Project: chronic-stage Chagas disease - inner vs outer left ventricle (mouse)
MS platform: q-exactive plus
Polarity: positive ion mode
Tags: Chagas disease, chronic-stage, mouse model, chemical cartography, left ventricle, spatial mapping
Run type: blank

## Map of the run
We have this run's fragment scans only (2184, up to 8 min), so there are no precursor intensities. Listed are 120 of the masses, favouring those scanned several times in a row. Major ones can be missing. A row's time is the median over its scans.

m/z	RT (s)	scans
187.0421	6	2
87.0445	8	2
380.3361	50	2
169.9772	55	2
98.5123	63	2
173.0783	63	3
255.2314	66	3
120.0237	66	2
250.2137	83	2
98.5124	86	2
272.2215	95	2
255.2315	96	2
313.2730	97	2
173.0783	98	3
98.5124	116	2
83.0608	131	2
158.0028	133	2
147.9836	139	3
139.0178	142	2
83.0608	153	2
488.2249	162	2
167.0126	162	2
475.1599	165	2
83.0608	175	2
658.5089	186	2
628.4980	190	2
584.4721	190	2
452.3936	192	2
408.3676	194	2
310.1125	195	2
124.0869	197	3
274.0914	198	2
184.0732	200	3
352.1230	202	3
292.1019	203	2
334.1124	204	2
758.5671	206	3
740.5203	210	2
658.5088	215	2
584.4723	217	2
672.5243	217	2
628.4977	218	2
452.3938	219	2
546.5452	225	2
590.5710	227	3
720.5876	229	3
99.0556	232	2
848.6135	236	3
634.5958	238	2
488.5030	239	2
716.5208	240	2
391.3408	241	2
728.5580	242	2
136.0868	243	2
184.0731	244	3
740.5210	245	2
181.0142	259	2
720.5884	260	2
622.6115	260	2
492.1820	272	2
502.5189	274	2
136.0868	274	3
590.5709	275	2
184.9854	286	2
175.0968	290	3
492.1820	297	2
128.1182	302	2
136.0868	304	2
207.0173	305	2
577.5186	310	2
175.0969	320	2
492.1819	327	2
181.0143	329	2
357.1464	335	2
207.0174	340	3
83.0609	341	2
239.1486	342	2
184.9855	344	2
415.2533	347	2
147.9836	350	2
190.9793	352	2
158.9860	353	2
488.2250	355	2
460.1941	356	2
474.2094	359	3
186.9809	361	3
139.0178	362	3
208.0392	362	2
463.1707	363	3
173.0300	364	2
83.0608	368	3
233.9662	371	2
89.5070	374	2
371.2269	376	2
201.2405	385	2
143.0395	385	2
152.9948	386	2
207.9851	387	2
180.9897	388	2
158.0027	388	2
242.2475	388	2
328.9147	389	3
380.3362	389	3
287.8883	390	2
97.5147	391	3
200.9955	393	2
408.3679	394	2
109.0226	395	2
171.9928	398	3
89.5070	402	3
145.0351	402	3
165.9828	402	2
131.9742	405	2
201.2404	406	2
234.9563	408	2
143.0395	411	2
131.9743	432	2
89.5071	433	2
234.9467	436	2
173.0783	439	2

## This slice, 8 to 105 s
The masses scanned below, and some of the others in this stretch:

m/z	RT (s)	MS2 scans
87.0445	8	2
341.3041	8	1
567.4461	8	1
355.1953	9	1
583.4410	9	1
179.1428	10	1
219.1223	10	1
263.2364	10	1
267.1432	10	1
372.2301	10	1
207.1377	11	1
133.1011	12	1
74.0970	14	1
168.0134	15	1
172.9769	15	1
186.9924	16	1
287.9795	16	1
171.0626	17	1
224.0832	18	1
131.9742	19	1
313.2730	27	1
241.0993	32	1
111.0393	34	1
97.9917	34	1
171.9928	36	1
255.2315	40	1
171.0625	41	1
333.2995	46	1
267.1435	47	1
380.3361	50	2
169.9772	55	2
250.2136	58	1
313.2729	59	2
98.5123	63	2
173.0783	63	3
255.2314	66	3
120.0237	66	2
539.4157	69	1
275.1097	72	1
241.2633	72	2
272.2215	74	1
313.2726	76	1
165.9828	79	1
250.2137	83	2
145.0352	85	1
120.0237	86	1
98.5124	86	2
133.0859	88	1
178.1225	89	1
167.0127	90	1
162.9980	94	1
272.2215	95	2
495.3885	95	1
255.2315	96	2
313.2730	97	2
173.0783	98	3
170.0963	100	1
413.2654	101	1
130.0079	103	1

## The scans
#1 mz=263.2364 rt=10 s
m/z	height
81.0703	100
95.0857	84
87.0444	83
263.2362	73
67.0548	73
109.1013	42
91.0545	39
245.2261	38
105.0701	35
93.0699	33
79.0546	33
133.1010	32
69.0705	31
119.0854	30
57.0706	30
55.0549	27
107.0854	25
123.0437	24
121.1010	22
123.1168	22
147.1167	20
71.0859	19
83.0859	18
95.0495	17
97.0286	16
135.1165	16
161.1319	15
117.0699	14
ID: Ion formula C18H31O+; adduct and structure open. Class: Fatty Acyls.
Peaks:
  263.2362 C18H31O+ (precursor)
  245.2261 C18H29+ (loss of H2O)
  161.1319 C12H17+
  147.1167 C11H15+
  135.1165 C10H15+
  133.1010 C10H13+
  123.1168 C9H15+
  121.1010 C9H13+
  119.0854 C9H11+
  117.0699 C9H9+
  109.1013 C8H13+
  107.0854 C8H11+
  105.0701 C8H9+
  95.0857 C7H11+
  95.0495 C6H7O+
  93.0699 C7H9+
  91.0545 C7H7+
  83.0859 C6H11+
  81.0703 C6H9+
  79.0546 C6H7+
  71.0859 C5H11+
  69.0705 C5H9+
  67.0548 C5H7+
  57.0706 C4H9+
  55.0549 C4H7+

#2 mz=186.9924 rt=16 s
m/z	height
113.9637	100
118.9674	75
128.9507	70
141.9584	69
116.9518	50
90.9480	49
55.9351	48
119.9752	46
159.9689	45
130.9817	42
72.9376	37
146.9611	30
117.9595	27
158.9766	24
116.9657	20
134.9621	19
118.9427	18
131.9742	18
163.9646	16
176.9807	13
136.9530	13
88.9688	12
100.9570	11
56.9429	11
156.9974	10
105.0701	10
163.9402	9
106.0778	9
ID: Likely inorganic or metal-containing ion.

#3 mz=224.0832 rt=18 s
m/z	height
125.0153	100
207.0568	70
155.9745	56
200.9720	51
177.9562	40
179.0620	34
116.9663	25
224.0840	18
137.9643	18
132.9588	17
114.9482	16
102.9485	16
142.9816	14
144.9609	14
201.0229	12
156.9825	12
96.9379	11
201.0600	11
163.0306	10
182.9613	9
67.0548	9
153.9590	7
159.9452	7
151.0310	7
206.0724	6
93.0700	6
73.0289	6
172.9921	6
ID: Tentative composition C12H15ClNO+. The call may need more than this one scan. Some main peaks are unassigned, so the spectrum may be mixed.

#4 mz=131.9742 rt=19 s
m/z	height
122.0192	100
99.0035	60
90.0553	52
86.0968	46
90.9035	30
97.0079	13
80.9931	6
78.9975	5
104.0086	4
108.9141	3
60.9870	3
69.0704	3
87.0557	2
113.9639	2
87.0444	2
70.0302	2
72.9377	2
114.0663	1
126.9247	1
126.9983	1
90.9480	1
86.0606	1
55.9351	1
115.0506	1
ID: Likely inorganic or metal-containing ion. This scan alone may not settle the call.

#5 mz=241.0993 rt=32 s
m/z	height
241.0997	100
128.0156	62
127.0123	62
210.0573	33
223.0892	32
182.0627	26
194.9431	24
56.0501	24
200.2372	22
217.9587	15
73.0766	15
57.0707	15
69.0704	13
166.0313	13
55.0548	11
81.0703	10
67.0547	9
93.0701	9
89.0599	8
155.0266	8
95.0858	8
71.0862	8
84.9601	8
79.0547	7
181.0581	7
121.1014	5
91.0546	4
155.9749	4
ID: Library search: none. Formula: undetermined. Neutral losses: H2O to 223.0892, CH5N to 210.0573. Low-mass fragments fit 121.1014 C9H13+, 95.0858 C7H11+, 93.0701 C7H9+, 91.0546 C7H7+, 89.0599 C4H9O2+, 81.0703 C6H9+, 79.0547 C6H7+, 73.0766 C3H9N2+, 71.0862 C5H11+, 69.0704 C5H9+, 67.0547 C5H7+, 56.0501 C3H6N+, 55.0548 C4H7+.

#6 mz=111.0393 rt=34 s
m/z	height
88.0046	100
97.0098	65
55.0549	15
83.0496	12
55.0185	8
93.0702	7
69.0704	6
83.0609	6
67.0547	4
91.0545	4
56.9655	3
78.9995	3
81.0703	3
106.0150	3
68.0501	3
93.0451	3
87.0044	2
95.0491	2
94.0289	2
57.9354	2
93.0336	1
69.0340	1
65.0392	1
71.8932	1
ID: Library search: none. Formula: undetermined.

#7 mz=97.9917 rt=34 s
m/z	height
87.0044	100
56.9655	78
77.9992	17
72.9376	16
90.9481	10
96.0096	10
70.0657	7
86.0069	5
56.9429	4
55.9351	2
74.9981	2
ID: Likely inorganic or metal-containing ion.

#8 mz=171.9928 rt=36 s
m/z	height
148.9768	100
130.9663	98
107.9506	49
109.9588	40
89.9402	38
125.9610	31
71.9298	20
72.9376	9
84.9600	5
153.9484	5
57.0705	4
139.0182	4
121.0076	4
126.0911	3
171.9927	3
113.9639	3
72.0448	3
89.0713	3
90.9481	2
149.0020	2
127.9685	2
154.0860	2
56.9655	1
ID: Likely iron adduct ion: FeC4H8N2O2+.

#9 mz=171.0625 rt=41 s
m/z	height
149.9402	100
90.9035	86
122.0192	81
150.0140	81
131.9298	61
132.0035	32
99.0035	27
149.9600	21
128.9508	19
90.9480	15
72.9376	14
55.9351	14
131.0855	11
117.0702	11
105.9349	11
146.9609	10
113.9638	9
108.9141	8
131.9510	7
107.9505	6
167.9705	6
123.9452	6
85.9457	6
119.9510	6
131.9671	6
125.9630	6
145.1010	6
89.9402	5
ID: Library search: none. Formula: undetermined.

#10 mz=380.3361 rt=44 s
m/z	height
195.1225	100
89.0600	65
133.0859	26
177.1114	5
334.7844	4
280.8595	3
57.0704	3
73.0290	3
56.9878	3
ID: [M+NH4]+ of C20H42O5; a weak lead is 3,6,9,12-Tetraoxatetracosan-1-ol, CCCCCCCCCCCCOCCOCCOCCOCCO or something close to it. Class: Organooxygen compounds.
Peaks:
  195.1225 C8H19O5+

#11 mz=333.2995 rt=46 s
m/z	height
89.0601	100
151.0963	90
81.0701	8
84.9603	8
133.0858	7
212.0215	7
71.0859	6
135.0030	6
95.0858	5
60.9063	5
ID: [M+H]+ of C19H40O4; a weak lead is 2-[2-(2-tridecoxyethoxy)ethoxy]ethanol, CCCCCCCCCCCCCOCCOCCOCCO or something close to it. Class: Organooxygen compounds.
Structure candidates for C19H40O4 [M+H]+, most likely first:
  2-[2-(2-tridecoxyethoxy)ethoxy]ethanol, CCCCCCCCCCCCCOCCOCCOCCO (0.39)
  not listed (0.61)
Peaks:
  151.0963 C6H15O4+
  95.0858 C7H11+
  81.0701 C6H9+
  71.0859 C5H11+

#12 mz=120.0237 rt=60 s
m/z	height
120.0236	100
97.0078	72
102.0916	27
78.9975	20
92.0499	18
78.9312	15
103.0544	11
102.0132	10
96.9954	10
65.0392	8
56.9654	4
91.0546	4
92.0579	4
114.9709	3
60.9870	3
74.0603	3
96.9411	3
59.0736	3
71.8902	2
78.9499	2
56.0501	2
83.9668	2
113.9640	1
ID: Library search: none. Formula: undetermined. Neutral losses: H2O to 102.0132.

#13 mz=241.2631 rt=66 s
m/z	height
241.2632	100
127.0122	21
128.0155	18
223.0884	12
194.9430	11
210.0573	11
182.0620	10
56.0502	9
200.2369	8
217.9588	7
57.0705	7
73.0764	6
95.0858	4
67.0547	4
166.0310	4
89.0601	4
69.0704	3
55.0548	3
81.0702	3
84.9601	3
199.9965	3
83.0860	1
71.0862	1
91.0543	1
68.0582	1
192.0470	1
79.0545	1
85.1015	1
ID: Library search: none. Formula: undetermined. Low-mass fragments fit 85.1015 C6H13+, 83.0860 C6H11+, 73.0764 C3H9N2+, 71.0862 C5H11+, 69.0704 C5H9+, 57.0705 C4H9+, 56.0502 C3H6N+, 55.0548 C4H7+.

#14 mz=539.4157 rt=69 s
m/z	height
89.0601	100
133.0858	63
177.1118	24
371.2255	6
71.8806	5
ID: [M+H]+ of C28H58O9; a weak lead is Octaethylene glycol monododecyl ether, CCCCCCCCCCCCOCCOCCOCCOCCOCCOCCOCCOCCO or something close to it. Class: Organooxygen compounds.
Structure candidates for C28H58O9 [M+H]+, most likely first:
  Octaethylene glycol monododecyl ether, CCCCCCCCCCCCOCCOCCOCCOCCOCCOCCOCCOCCO (0.46)
  not listed (0.54)
Peaks:
  177.1118 C8H17O4+
  133.0858 C6H13O3+
  89.0601 C4H9O2+

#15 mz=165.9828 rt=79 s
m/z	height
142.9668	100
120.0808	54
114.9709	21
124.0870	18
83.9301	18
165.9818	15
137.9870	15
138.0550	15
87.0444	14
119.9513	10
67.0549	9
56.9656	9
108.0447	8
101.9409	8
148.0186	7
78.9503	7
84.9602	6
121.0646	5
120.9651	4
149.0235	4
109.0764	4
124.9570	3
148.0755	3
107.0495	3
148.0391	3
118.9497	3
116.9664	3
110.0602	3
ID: Likely chromium adduct ion: CrC4H6N2O2+.

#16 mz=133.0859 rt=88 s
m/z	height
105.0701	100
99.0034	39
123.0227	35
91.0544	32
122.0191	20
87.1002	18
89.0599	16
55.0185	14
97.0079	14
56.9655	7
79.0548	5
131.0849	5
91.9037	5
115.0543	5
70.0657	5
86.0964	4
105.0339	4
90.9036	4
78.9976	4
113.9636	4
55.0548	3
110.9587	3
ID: Tentative composition C6H13O3+. Possibly formed in the source. Some main peaks are unassigned, so the spectrum may be mixed.

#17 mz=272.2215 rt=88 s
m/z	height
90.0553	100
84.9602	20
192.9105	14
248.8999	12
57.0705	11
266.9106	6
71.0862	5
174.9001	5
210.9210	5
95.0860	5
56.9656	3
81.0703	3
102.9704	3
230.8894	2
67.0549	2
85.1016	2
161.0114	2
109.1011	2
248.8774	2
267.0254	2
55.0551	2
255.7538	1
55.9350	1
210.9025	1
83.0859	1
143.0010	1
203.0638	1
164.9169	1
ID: [M+H]+ of C15H29NO3; a weak lead is 2-(dodecanoylamino)propanoic acid, CCCCCCCCCCCC(=O)NC(C)C(=O)O or something close to it.
Peaks:
  95.0860 C7H11+
  90.0553 C3H8NO2+
  71.0862 C5H11+
  57.0705 C4H9+

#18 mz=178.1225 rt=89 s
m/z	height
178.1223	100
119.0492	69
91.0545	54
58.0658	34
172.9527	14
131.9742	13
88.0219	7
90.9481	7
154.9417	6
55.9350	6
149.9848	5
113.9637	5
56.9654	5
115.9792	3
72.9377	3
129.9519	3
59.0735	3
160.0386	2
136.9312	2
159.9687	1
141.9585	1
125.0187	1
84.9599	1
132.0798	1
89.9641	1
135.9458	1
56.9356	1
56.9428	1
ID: Ion formula C11H16NO+; adduct and structure open. This scan alone may not settle the call.
Peaks:
  178.1223 C11H16NO+ (precursor)
  119.0492 C8H7O+ (loss of C3H9N)
  91.0545 C7H7+ (loss of C4H9NO)
  58.0658 C3H8N+

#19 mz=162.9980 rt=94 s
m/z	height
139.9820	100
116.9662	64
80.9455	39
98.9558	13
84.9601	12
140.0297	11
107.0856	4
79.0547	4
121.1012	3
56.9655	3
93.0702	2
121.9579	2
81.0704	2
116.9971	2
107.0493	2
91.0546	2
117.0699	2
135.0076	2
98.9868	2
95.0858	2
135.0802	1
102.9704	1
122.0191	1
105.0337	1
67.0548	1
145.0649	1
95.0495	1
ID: Likely inorganic or metal-containing ion. This scan alone may not settle the call.

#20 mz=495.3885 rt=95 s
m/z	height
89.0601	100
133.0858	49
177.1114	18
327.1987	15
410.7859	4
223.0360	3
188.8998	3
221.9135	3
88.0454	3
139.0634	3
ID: Tentative composition C26H55O8+. The call may need more than this one scan.
Structure candidates for C26H54O8 [M+H]+, most likely first:
  Dodecylheptaglycol, CCCCCCCCCCCCOCCOCCOCCOCCOCCOCCOCCO (0.22)
  not listed (0.78)
Peaks:
  177.1114 C8H17O4+
  133.0858 C6H13O3+
  89.0601 C4H9O2+

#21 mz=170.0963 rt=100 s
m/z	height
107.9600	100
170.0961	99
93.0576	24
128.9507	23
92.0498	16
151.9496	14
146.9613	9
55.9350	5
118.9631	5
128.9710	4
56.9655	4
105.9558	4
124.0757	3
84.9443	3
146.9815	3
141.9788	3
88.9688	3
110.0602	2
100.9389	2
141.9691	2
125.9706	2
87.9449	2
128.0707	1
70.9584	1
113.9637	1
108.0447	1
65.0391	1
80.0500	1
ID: Ion formula C12H12N+; adduct and structure open.

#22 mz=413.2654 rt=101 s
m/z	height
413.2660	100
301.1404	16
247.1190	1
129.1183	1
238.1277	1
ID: C24H38NaO4+; most likely C24H38O4 as [M+Na]+. No structure assigned.
Structure candidates for C24H38O4 [M+Na]+, most likely first:
  Dioctyl Phthalate, CCCCCCCCOC(=O)c1ccccc1C(=O)OCCCCCCCC (0.33)
  Diisooctyl phthalate, CC(C)CCCCCOC(=O)c1ccccc1C(=O)OCCCCCC(C)C (0.14)
  not listed (0.53)
Peaks:
  413.2660 C24H38NaO4+ (precursor)
  301.1404 C16H22NaO4+

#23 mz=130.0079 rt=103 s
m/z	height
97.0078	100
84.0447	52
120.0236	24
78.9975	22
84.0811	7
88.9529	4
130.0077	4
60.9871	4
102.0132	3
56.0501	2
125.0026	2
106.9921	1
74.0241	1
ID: Likely aluminium adduct ion: AlC3H5NO3+.

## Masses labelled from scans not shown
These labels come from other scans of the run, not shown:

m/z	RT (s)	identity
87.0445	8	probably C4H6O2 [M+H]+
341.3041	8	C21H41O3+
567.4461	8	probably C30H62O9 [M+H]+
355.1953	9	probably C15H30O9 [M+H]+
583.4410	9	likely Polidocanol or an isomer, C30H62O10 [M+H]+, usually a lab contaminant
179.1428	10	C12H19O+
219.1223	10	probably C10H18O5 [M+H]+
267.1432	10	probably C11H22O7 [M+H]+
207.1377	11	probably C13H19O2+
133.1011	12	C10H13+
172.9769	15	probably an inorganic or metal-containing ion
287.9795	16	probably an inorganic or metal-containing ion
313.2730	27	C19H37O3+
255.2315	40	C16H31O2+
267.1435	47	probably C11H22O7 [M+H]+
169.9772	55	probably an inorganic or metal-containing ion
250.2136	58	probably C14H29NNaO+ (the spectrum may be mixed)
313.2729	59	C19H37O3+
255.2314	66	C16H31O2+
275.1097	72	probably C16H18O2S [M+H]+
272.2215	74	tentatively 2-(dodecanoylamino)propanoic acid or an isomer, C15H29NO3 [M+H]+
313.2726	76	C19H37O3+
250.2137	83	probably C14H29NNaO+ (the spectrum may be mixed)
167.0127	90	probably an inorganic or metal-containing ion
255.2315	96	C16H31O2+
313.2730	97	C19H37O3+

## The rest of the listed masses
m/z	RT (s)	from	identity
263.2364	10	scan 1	C18H31O+
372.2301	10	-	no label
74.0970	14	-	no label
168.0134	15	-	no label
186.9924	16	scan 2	probably an inorganic or metal-containing ion
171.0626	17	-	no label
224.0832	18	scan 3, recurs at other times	tentatively C12H15ClNO+ (the spectrum may be mixed) (perhaps background, or a peak's tail)
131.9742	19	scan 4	probably an inorganic or metal-containing ion
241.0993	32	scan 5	no label
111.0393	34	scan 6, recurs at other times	no label (perhaps background, or a peak's tail)
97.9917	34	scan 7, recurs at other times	probably an inorganic or metal-containing ion (perhaps background, or a peak's tail)
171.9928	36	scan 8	probably an iron adduct ion
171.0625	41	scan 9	no label
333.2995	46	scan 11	tentatively 2-[2-(2-tridecoxyethoxy)ethoxy]ethanol or an isomer, C19H40O4 [M+H]+, usually a lab contaminant
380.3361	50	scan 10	tentatively 3,6,9,12-Tetraoxatetracosan-1-ol or an isomer, C20H42O5 [M+NH4]+, usually a lab contaminant
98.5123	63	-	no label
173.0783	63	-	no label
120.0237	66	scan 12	no label
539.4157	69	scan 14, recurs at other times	tentatively Octaethylene glycol monododecyl ether or an isomer, C28H58O9 [M+H]+, usually a lab contaminant (perhaps background, or a peak's tail)
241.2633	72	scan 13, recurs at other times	no label (perhaps background, or a peak's tail)
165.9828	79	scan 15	probably a chromium adduct ion
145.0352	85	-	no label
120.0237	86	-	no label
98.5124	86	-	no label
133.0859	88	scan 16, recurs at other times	tentatively C6H13O3+ (the spectrum may be mixed) (perhaps background, or a peak's tail)
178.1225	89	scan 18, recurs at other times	probably C11H16NO+ (perhaps background, or a peak's tail)
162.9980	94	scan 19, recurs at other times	probably an inorganic or metal-containing ion (perhaps background, or a peak's tail)
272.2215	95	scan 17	tentatively 2-(dodecanoylamino)propanoic acid or an isomer, C15H29NO3 [M+H]+
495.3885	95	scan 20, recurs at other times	tentatively C26H55O8+ (perhaps background, or a peak's tail)
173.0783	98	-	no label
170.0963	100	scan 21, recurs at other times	probably C12H12N+ (perhaps background, or a peak's tail)
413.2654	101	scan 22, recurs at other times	probably C24H38O4 [M+Na]+ (perhaps background, or a peak's tail)
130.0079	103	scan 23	probably an aluminium adduct ion